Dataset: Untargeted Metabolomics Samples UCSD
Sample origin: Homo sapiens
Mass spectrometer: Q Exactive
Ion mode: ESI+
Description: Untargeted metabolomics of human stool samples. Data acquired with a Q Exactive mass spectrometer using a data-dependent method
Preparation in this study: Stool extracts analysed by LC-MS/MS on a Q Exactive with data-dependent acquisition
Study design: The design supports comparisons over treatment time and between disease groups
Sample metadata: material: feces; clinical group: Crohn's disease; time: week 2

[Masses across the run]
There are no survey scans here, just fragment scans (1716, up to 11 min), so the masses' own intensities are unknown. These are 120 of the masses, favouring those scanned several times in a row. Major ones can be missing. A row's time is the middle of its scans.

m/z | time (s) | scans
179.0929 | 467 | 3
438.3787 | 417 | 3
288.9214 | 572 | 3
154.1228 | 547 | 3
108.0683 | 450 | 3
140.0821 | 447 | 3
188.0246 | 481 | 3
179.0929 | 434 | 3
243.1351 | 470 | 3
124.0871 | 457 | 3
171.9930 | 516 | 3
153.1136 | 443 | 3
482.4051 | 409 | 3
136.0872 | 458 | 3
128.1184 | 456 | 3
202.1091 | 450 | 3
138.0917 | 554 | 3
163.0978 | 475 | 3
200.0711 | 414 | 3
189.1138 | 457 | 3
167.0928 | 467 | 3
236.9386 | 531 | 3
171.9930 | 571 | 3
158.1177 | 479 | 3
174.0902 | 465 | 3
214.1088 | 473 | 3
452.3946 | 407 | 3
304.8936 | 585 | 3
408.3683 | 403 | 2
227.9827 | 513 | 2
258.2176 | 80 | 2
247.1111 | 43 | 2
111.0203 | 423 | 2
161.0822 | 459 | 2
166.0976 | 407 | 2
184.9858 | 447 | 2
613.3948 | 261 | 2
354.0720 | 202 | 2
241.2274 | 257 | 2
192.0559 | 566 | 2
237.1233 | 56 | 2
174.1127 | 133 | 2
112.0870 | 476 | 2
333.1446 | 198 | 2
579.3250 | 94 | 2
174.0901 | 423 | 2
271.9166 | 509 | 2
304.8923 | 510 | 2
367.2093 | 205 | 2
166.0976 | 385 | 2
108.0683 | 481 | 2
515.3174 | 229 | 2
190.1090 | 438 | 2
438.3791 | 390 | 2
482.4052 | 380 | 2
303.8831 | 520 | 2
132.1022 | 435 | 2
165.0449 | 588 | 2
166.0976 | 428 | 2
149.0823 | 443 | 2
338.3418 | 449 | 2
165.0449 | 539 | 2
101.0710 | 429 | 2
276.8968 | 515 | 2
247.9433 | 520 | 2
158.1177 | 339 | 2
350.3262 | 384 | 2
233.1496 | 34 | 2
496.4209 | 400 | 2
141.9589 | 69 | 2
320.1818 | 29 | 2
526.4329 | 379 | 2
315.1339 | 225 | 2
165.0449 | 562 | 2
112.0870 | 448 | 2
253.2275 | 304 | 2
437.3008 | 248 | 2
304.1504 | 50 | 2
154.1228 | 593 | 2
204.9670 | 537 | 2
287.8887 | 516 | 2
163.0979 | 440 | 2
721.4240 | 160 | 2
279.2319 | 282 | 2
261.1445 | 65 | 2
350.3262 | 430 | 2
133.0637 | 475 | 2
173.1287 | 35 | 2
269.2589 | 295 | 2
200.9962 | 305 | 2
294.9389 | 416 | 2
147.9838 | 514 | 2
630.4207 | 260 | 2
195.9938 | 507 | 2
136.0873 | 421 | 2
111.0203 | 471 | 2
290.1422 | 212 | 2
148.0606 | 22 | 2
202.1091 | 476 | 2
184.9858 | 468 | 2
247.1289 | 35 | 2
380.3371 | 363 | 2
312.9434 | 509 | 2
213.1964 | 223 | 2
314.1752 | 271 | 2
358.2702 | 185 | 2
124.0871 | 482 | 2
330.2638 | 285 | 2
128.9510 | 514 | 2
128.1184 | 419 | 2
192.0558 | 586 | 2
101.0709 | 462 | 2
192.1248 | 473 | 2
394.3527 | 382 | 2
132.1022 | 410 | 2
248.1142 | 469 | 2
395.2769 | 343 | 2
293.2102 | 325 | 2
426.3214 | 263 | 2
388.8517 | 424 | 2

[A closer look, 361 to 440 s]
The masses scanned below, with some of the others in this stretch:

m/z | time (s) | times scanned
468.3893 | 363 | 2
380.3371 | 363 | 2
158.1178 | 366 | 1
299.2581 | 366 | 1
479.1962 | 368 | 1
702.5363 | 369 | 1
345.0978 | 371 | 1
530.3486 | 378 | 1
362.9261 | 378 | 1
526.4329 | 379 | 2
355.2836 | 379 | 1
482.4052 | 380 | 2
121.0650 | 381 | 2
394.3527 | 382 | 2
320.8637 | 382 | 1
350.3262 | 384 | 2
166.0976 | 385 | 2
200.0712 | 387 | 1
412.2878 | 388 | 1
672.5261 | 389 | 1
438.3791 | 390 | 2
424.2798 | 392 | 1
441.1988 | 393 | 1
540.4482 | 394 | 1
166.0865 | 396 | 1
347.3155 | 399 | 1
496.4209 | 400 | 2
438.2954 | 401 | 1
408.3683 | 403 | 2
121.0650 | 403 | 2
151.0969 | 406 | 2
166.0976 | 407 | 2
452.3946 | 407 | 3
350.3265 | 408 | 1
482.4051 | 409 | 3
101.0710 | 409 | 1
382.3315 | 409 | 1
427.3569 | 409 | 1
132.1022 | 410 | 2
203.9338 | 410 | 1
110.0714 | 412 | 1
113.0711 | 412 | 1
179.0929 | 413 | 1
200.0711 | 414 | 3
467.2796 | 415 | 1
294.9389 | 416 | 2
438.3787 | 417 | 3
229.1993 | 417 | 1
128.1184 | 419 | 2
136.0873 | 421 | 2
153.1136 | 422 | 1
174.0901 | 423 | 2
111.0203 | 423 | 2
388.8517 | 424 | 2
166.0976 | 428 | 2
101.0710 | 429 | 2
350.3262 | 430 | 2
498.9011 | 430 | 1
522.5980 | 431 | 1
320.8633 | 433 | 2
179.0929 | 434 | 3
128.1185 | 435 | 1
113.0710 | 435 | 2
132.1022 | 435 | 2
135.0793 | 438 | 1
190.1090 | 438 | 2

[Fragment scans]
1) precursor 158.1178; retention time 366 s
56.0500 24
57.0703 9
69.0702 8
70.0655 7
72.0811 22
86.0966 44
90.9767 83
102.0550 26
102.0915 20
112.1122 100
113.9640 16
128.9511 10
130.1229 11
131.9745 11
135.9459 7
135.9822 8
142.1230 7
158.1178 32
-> Likely formula C8H15NO2 ([M+H]+, ion C8H16NO2+). Likely class: Carboxylic acids and derivatives.
Annotated peaks:
- 56.0500: C3H6N+
- 57.0703: C4H9+
- 69.0702: C5H9+ (loss of C3H7NO2)
- 70.0655: C4H8N+ (loss of C4H8O2)
- 72.0811: C4H10N+ (loss of C4H6O2)
- 86.0966: C5H12N+ (loss of C3H4O2)
- 102.0550: C4H8NO2+ (loss of C4H8)
- 102.0915: C5H12NO+ (loss of C3H4O)
- 112.1122: C7H14N+ (loss of CH2O2)
- 130.1229: C7H16NO+ (loss of CO)
- 158.1178: C8H16NO2+ (precursor)
Candidates for C8H15NO2 [M+H]+, with the chance of each:
- 2-(ethenylamino)-4-methylpentanoic acid, C=CNC(CC(C)C)C(=O)O (7%)
- 2-methyl-4-(2-methylpropyl)-1,3-oxazolidin-5-one, CC(C)CC1NC(C)OC1=O (7%)
- something else (86%)

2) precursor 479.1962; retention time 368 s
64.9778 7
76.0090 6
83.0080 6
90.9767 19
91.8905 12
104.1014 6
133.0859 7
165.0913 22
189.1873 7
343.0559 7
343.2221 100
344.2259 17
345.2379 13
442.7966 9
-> Fragments with one fitting formula: 165.0913 C10H13O2+, 133.0859 C6H13O3+.

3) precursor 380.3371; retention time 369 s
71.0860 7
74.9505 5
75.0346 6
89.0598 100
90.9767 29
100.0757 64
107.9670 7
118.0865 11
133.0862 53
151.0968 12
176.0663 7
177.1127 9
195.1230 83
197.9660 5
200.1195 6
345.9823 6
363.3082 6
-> The ion is C20H46NO5+. Likely class: Organooxygen compounds.
Annotated peaks:
- 71.0860: C5H11+
- 151.0968: C6H15O4+
- 195.1230: C8H19O5+

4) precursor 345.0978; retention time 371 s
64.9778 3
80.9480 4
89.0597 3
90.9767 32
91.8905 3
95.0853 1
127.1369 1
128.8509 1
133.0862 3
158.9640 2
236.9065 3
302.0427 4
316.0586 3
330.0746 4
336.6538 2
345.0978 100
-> Fragments with one fitting formula: 133.0862 C6H13O3+, 89.0597 C4H9O2+.

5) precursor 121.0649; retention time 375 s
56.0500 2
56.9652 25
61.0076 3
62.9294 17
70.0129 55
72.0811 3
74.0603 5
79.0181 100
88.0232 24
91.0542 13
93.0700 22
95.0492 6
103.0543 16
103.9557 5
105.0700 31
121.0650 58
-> The ion is C8H9O+. May be an in-source fragment.

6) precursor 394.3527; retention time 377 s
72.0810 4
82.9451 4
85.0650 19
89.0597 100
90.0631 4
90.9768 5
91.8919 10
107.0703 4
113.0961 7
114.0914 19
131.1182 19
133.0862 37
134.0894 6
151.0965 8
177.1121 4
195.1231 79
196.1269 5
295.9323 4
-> Likely formula C21H44O5 ([M+NH4]+, ion C21H48NO5+). Likely class: Organooxygen compounds.
Annotated peaks:
- 85.0650: C5H9O+
- 113.0961: C7H13O+
- 151.0965: C6H15O4+
- 195.1231: C8H19O5+
Candidates for C21H44O5 [M+NH4]+, with the chance of each:
- 2-[2-[2-(2-tridecoxyethoxy)ethoxy]ethoxy]ethanol, CCCCCCCCCCCCCOCCOCCOCCOCCO (13%)
- 2-[2-[2-(2-tridecan-7-yloxyethoxy)ethoxy]ethoxy]ethanol, CCCCCCC(CCCCCC)OCCOCCOCCOCCO (6%)
- CCCCCCCCCCCC(C)OCCOCCOCCOCCO (in silico) (4%)
- something else (77%)

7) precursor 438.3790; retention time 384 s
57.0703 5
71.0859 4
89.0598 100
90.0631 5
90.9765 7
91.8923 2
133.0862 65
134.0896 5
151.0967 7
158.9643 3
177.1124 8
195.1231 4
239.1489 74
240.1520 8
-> Likely formula C23H48O6 ([M+NH4]+, ion C23H52NO6+). Likely class: Organooxygen compounds.
Annotated peaks:
- 57.0703: C4H9+
- 151.0967: C6H15O4+
- 195.1231: C8H19O5+
- 239.1489: C10H23O6+
Candidates for C23H48O6 [M+NH4]+, with the chance of each:
- 2-[2-[2-[2-(2-tridecoxyethoxy)ethoxy]ethoxy]ethoxy]ethanol, CCCCCCCCCCCCCOCCOCCOCCOCCOCCO (13%)
- CCCCCCCCCCCC(C)OCCOCCOCCOCCOCCO (in silico) (8%)
- CCCCCCCC(CCCCC)OCCOCCOCCOCCOCCO (3%)
- something else (76%)

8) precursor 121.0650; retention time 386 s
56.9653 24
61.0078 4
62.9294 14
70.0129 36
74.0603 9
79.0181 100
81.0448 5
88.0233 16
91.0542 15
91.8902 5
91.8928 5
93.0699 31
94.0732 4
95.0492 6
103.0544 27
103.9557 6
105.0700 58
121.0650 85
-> The ion is C8H9O+.
Annotated peaks:
- 79.0181: C5H3O+ (loss of C3H6)
- 91.0542: C7H7+ (loss of CH2O)
- 93.0699: C7H9+ (loss of CO)
- 95.0492: C6H7O+ (loss of C2H2)
- 103.0544: C8H7+ (loss of H2O)
- 121.0650: C8H9O+ (precursor)

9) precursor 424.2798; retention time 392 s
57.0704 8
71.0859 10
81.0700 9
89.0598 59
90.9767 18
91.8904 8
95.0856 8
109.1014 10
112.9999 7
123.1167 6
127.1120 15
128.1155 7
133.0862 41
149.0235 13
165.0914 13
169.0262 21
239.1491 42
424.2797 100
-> Fragments with one fitting formula: 165.0914 C10H13O2+, 133.0862 C6H13O3+, 127.1120 C8H15O+, 123.1167 C9H15+, 109.1014 C8H13+, 95.0856 C7H11+, 89.0598 C4H9O2+, 81.0700 C6H9+, 71.0859 C5H11+, 57.0704 C4H9+.

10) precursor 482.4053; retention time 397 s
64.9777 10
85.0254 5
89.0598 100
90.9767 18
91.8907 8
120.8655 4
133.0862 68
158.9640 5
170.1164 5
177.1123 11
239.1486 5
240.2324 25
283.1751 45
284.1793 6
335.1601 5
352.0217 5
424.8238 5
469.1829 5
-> The ion is C25H56NO7+. Likely class: Organooxygen compounds.
Annotated peaks:
- 239.1486: C10H23O6+
- 240.2324: C15H30NO+
- 283.1751: C12H27O7+

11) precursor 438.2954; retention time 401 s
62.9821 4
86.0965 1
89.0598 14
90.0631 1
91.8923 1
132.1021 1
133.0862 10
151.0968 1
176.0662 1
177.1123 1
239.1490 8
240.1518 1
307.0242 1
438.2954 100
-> Fragments with one fitting formula: 133.0862 C6H13O3+, 132.1021 C6H14NO2+, 89.0598 C4H9O2+, 86.0965 C5H12N+.

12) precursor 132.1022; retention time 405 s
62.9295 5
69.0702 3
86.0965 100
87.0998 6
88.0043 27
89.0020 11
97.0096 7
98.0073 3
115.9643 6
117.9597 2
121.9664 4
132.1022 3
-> Likely formula C6H13NO2 ([M+H]+, ion C6H14NO2+). Likely class: Carboxylic acids and derivatives.
Annotated peaks:
- 86.0965: C5H12N+ (loss of CH2O2)
- 132.1022: C6H14NO2+ (precursor)
Candidates for C6H13NO2 [M+H]+, with the chance of each:
- Leucine, CC(C)CC(N)C(=O)O (13%)
- Isoleucine, CCC(C)C(N)C(=O)O (6%)
- Norleucine, CCCCC(N)C(=O)O (4%)
- something else (77%)

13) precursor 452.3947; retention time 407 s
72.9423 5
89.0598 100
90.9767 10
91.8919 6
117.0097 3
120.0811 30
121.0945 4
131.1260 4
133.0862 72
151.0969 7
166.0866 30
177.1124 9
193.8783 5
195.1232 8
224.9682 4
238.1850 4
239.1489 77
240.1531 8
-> The ion is C24H54NO6+. Likely class: Organooxygen compounds.
Annotated peaks:
- 151.0969: C6H15O4+
- 195.1232: C8H19O5+
- 239.1489: C10H23O6+

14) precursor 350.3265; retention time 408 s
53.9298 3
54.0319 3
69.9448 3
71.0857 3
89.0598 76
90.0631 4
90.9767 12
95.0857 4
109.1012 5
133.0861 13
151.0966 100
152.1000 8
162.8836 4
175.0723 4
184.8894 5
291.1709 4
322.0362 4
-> Likely formula C19H40O4 ([M+NH4]+, ion C19H44NO4+). Likely class: Organooxygen compounds.
Annotated peaks:
- 109.1012: C8H13+
- 151.0966: C6H15O4+
Candidates for C19H40O4 [M+NH4]+, with the chance of each:
- 2-[2-(2-tridecoxyethoxy)ethoxy]ethanol, CCCCCCCCCCCCCOCCOCCOCCO (50%)
- 2-[2-(2-tridecan-2-yloxyethoxy)ethoxy]ethanol, CCCCCCCCCCCC(C)OCCOCCOCCO (9%)
- something else (41%)

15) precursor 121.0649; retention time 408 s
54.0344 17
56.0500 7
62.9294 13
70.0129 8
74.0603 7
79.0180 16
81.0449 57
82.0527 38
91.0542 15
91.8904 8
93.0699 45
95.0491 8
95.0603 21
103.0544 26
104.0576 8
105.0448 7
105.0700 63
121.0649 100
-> The ion is C8H9O+.

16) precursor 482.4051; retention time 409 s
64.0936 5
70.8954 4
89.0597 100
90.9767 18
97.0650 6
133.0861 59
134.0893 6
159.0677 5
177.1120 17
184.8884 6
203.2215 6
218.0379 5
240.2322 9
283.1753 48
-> Likely formula C25H52O7 ([M+NH4]+, ion C25H56NO7+). Likely class: Organooxygen compounds.
Annotated peaks:
- 97.0650: C6H9O+
- 240.2322: C15H30NO+
- 283.1753: C12H27O7+
Candidates for C25H52O7 [M+NH4]+, with the chance of each:
- CCCCCCCCCCCCCOCCOCCOCCOCCOCCOCCO (28%)
- CCCCCCCCCCCC(C)OCCOCCOCCOCCOCCOCCO (in silico) (6%)
- something else (66%)

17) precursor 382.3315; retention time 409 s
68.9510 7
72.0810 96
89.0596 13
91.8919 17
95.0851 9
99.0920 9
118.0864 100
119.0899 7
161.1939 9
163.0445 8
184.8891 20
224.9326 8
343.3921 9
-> Ranked ion formulas (unconfirmed): C23H44NO3+ 0.61. Top candidate: [M+H]+ of C23H43NO3. Assuming C23H44NO3+: fragment formulas: 118.0864 C5H12NO2+, 95.0851 C7H11+, 72.0810 C4H10N+. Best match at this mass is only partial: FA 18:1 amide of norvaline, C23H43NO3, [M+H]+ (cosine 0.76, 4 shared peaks).

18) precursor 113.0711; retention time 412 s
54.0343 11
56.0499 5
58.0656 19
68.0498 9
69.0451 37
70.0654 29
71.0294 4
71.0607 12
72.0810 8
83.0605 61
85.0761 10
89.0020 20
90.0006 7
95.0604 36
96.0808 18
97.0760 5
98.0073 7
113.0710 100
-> Likely formula C5H8N2O ([M+H]+, ion C5H9N2O+).
Annotated peaks:
- 54.0343: C3H4N+ (loss of C2H5NO)
- 56.0499: C3H6N+ (loss of C2H3NO)
- 58.0656: C3H8N+ (loss of C2HNO)
- 68.0498: C4H6N+ (loss of CH3NO)
- 69.0451: C3H5N2+ (loss of C2H4O)
- 70.0654: C4H8N+ (loss of HNCO)
- 71.0607: C3H7N2+ (loss of C2H2O)
- 83.0605: C4H7N2+ (loss of CH2O)
- 85.0761: C4H9N2+ (loss of CO)
- 95.0604: C5H7N2+ (loss of H2O)
- 113.0710: C5H9N2O+ (precursor)

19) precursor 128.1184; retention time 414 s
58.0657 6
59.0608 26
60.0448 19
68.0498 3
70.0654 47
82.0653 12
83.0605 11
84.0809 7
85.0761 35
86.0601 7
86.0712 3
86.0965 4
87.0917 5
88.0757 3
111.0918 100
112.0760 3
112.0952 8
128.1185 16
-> The ion is C6H14N3+.
Annotated peaks:
- 58.0657: C3H8N+ (loss of C3H6N2)
- 59.0608: C2H7N2+ (loss of C4H7N)
- 70.0654: C4H8N+ (loss of C2H6N2)
- 82.0653: C5H8N+ (loss of CH6N2)
- 83.0605: C4H7N2+ (loss of C2H7N)
- 84.0809: C5H10N+ (loss of CH4N2)
- 85.0761: C4H9N2+ (loss of C2H5N)
- 87.0917: C4H11N2+ (loss of C2H3N)
- 111.0918: C6H11N2+ (loss of NH3)
- 128.1185: C6H14N3+ (precursor)
Candidates for C6H13N3 [M+H]+, with the chance of each:
- 2-(2-methyl-4,5-dihydroimidazol-1-yl)ethanamine, CC1=NCCN1CCN (10%)
- something else (90%)

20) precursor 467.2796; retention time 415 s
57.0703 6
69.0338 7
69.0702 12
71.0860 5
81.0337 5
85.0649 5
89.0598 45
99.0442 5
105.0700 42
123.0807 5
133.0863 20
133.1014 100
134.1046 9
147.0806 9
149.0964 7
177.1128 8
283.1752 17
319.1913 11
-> Likely formula C29H38O5 ([M+H]+, ion C29H39O5+).
Annotated peaks:
- 57.0703: C4H9+
- 69.0338: C4H5O+
- 69.0702: C5H9+
- 71.0860: C5H11+
- 81.0337: C5H5O+
- 85.0649: C5H9O+
- 99.0442: C5H7O2+
- 105.0700: C8H9+
- 123.0807: C8H11O+
- 133.1014: C10H13+
- 147.0806: C10H11O+
- 149.0964: C10H13O+
- 319.1913: C19H27O4+
Candidates for C29H40O6 [M+H-H2O]+, with the chance of each:
- CCCc1ccc(C2OC(C(O)CO)C3OC(c4ccc(CCC)cc4)OC(CCC)C3O2)cc1 (11%)
- something else (89%)

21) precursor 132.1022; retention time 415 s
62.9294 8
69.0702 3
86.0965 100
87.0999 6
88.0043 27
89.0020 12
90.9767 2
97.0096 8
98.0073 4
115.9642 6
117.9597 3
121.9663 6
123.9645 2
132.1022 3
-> Likely formula C6H13NO2 ([M+H]+, ion C6H14NO2+). Likely class: Carboxylic acids and derivatives.
Annotated peaks:
- 86.0965: C5H12N+ (loss of CH2O2)
- 132.1022: C6H14NO2+ (precursor)
Candidates for C6H13NO2 [M+H]+, with the chance of each:
- Leucine, CC(C)CC(N)C(=O)O (13%)
- Isoleucine, CCC(C)C(N)C(=O)O (6%)
- Norleucine, CCCCC(N)C(=O)O (4%)
- something else (77%)

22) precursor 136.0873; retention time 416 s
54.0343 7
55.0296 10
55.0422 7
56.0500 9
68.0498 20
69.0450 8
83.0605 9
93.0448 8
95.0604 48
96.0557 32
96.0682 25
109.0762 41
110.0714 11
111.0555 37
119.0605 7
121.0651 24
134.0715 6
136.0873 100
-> The ion is C7H10N3+.
Annotated peaks:
- 54.0343: C3H4N+ (loss of C4H6N2)
- 55.0296: C2H3N2+ (loss of C5H7N)
- 56.0500: C3H6N+ (loss of C4H4N2)
- 68.0498: C4H6N+ (loss of C3H4N2)
- 69.0450: C3H5N2+ (loss of C4H5N)
- 83.0605: C4H7N2+ (loss of C3H3N)
- 93.0448: C5H5N2+ (loss of C2H5N)
- 95.0604: C5H7N2+ (loss of C2H3N)
- 96.0557: C4H6N3+ (loss of C3H4)
- 109.0762: C6H9N2+ (loss of HCN)
- 110.0714: C5H8N3+ (loss of C2H2)
- 119.0605: C7H7N2+ (loss of NH3)
- 136.0873: C7H10N3+ (precursor)

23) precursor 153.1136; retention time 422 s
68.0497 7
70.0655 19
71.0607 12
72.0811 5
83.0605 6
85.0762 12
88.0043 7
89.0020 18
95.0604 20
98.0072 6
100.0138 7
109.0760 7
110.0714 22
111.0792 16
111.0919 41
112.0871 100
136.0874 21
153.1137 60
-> The ion is C7H13N4+.
Annotated peaks:
- 68.0497: C4H6N+ (loss of C3H7N3)
- 70.0655: C4H8N+ (loss of C3H5N3)
- 71.0607: C3H7N2+ (loss of C4H6N2)
- 72.0811: C4H10N+ (loss of C3H3N3)
- 83.0605: C4H7N2+ (loss of C3H6N2)
- 85.0762: C4H9N2+ (loss of C3H4N2)
- 95.0604: C5H7N2+ (loss of C2H6N2)
- 109.0760: C6H9N2+ (loss of CH4N2)
- 110.0714: C5H8N3+ (loss of C2H5N)
- 111.0919: C6H11N2+ (loss of CH2N2)
- 112.0871: C5H10N3+ (loss of C2H3N)
- 136.0874: C7H10N3+ (loss of NH3)
- 153.1137: C7H13N4+ (precursor)

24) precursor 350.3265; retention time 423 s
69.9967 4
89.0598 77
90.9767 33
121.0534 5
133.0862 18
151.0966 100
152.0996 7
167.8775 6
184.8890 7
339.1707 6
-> Likely formula C19H40O4 ([M+NH4]+, ion C19H44NO4+). Likely class: Organooxygen compounds.
Annotated peaks:
- 151.0966: C6H15O4+
Candidates for C19H40O4 [M+NH4]+, with the chance of each:
- 2-[2-(2-tridecoxyethoxy)ethoxy]ethanol, CCCCCCCCCCCCCOCCOCCOCCO (50%)
- 2-[2-(2-tridecan-2-yloxyethoxy)ethoxy]ethanol, CCCCCCCCCCCC(C)OCCOCCOCCO (9%)
- something else (41%)

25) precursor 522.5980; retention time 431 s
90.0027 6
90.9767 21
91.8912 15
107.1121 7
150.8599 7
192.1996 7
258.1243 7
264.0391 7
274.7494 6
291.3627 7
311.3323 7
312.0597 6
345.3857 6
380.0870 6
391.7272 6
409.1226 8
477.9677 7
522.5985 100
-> Ion formula probably C36H76N+. A better scan would help confirm this.

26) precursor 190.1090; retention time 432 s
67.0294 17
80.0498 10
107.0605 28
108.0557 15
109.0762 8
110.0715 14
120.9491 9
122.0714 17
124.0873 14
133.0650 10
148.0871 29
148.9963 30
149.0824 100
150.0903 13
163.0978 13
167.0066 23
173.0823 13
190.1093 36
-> The ion is C9H12N5+.
Annotated peaks:
- 67.0294: C3H3N2+
- 80.0498: C5H6N+
- 107.0605: C6H7N2+ (loss of C3H5N3)
- 108.0557: C5H6N3+ (loss of C4H6N2)
- 109.0762: C6H9N2+ (loss of C3H3N3)
- 110.0715: C5H8N3+ (loss of C4H4N2)
- 122.0714: C6H8N3+ (loss of C3H4N2)
- 124.0873: C6H10N3+ (loss of C3H2N2)
- 148.0871: C8H10N3+ (loss of CH2N2)
- 149.0824: C7H9N4+ (loss of C2H3N)
- 150.0903: C7H10N4+•
- 163.0978: C8H11N4+ (loss of HCN)
- 173.0823: C9H9N4+ (loss of NH3)
- 190.1093: C9H12N5+ (precursor)

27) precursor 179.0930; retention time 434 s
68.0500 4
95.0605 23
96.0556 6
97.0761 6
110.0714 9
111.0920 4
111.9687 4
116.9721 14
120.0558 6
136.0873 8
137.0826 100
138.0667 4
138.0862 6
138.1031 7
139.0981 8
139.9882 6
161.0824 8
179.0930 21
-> The ion is C8H11N4O+.
Annotated peaks:
- 95.0605: C5H7N2+ (loss of C3H4N2O)
- 96.0556: C4H6N3+ (loss of C4H5NO)
- 97.0761: C5H9N2+ (loss of C3H2N2O)
- 110.0714: C5H8N3+ (loss of C3H3NO)
- 111.0920: C6H11N2+ (loss of C2N2O)
- 120.0558: C6H6N3+ (loss of C2H5NO)
- 136.0873: C7H10N3+ (loss of HNCO)
- 137.0826: C6H9N4+ (loss of C2H2O)
- 161.0824: C8H9N4+ (loss of H2O)
- 179.0930: C8H11N4O+ (precursor)

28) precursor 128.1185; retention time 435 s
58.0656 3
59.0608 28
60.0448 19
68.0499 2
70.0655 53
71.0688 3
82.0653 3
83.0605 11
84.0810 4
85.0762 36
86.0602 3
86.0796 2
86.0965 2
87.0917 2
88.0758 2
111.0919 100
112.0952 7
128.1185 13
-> The ion is C6H14N3+.
Annotated peaks:
- 59.0608: C2H7N2+ (loss of C4H7N)
- 70.0655: C4H8N+ (loss of C2H6N2)
- 83.0605: C4H7N2+ (loss of C2H7N)
- 85.0762: C4H9N2+ (loss of C2H5N)
- 111.0919: C6H11N2+ (loss of NH3)
- 128.1185: C6H14N3+ (precursor)
Candidates for C6H13N3 [M+H]+, with the chance of each:
- 2-(2-methyl-4,5-dihydroimidazol-1-yl)ethanamine, CC1=NCCN1CCN (10%)
- something else (90%)

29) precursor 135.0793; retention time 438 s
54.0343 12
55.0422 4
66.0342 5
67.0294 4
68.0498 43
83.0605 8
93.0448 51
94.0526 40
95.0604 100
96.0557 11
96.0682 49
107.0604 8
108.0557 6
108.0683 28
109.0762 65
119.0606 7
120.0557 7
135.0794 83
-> Neutral losses: HCN to 108.0683. Fragments with one fitting formula: 120.0557 C6H6N3+, 119.0606 C7H7N2+, 108.0557 C5H6N3+, 107.0604 C6H7N2+, 96.0557 C4H6N3+, 95.0604 C5H7N2+, 93.0448 C5H5N2+, 68.0498 C4H6N+, 66.0342 C4H4N+.

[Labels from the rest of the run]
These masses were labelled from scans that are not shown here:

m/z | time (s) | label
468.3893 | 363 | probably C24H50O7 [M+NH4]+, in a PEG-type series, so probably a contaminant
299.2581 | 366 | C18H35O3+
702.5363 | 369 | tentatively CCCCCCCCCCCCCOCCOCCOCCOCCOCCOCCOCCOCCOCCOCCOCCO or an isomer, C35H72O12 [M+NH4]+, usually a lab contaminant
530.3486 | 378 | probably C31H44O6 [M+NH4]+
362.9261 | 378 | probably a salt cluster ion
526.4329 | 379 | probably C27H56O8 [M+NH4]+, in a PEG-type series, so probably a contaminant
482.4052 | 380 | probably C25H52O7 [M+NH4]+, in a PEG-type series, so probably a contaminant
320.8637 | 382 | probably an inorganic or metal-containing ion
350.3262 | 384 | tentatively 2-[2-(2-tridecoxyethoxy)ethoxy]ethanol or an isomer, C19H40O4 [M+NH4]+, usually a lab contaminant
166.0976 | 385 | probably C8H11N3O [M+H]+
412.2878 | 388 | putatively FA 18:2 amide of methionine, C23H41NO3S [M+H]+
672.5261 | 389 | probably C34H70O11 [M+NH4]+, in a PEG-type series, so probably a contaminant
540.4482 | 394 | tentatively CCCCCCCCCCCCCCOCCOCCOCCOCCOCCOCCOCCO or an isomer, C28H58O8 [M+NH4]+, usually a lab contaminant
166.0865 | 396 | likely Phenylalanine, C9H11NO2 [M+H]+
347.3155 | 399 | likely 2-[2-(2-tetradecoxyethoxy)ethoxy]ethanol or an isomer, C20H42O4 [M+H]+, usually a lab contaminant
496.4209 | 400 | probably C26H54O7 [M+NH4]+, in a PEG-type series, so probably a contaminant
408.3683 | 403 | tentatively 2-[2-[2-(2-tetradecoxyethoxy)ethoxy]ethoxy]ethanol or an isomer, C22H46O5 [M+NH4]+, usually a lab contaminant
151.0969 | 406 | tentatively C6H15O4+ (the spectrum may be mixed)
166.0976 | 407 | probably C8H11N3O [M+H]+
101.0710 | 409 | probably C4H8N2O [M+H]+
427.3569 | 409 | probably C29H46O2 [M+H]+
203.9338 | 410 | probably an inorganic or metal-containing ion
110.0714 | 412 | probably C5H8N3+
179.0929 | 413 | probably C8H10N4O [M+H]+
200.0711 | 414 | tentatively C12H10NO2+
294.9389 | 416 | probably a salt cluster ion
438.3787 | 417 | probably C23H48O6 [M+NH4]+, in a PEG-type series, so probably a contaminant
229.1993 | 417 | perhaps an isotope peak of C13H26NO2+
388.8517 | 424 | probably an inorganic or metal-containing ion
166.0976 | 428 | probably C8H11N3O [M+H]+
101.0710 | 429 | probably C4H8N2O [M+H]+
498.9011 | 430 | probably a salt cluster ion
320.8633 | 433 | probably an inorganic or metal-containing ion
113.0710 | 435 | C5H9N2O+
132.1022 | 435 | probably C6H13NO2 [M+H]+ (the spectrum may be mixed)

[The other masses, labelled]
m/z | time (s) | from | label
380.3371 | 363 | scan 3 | C20H46NO5+, in a PEG-type series, so probably a contaminant
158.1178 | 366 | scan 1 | probably C8H15NO2 [M+H]+
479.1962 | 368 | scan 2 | unlabelled
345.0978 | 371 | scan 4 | unlabelled
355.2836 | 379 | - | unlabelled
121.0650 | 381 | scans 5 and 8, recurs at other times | probably C8H9O+ (perhaps background, or a peak's tail)
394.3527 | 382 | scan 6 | probably C21H44O5 [M+NH4]+, in a PEG-type series, so probably a contaminant
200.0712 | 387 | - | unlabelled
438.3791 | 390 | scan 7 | probably C23H48O6 [M+NH4]+, in a PEG-type series, so probably a contaminant
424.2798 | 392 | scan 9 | unlabelled
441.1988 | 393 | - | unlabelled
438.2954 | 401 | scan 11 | unlabelled
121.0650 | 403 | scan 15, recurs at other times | probably C8H9O+ (perhaps background, or a peak's tail)
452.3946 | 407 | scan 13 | C24H54NO6+, in a PEG-type series, so probably a contaminant
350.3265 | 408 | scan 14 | probably C19H40O4 [M+NH4]+, in a PEG-type series, so probably a contaminant
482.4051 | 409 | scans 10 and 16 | probably C25H52O7 [M+NH4]+, in a PEG-type series, so probably a contaminant
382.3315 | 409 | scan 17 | unlabelled
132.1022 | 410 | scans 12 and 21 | probably C6H13NO2 [M+H]+
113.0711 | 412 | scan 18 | probably C5H8N2O [M+H]+
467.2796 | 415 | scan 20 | probably C29H38O5 [M+H]+
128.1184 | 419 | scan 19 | C6H14N3+
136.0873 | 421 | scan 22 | C7H10N3+
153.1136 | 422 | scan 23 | C7H13N4+
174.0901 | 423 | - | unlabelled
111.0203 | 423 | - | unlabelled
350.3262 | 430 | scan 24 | probably C19H40O4 [M+NH4]+, in a PEG-type series, so probably a contaminant
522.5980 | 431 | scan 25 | tentatively C36H76N+
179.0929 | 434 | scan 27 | C8H11N4O+
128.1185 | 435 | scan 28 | C6H14N3+
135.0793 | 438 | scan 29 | unlabelled
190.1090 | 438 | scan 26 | C9H12N5+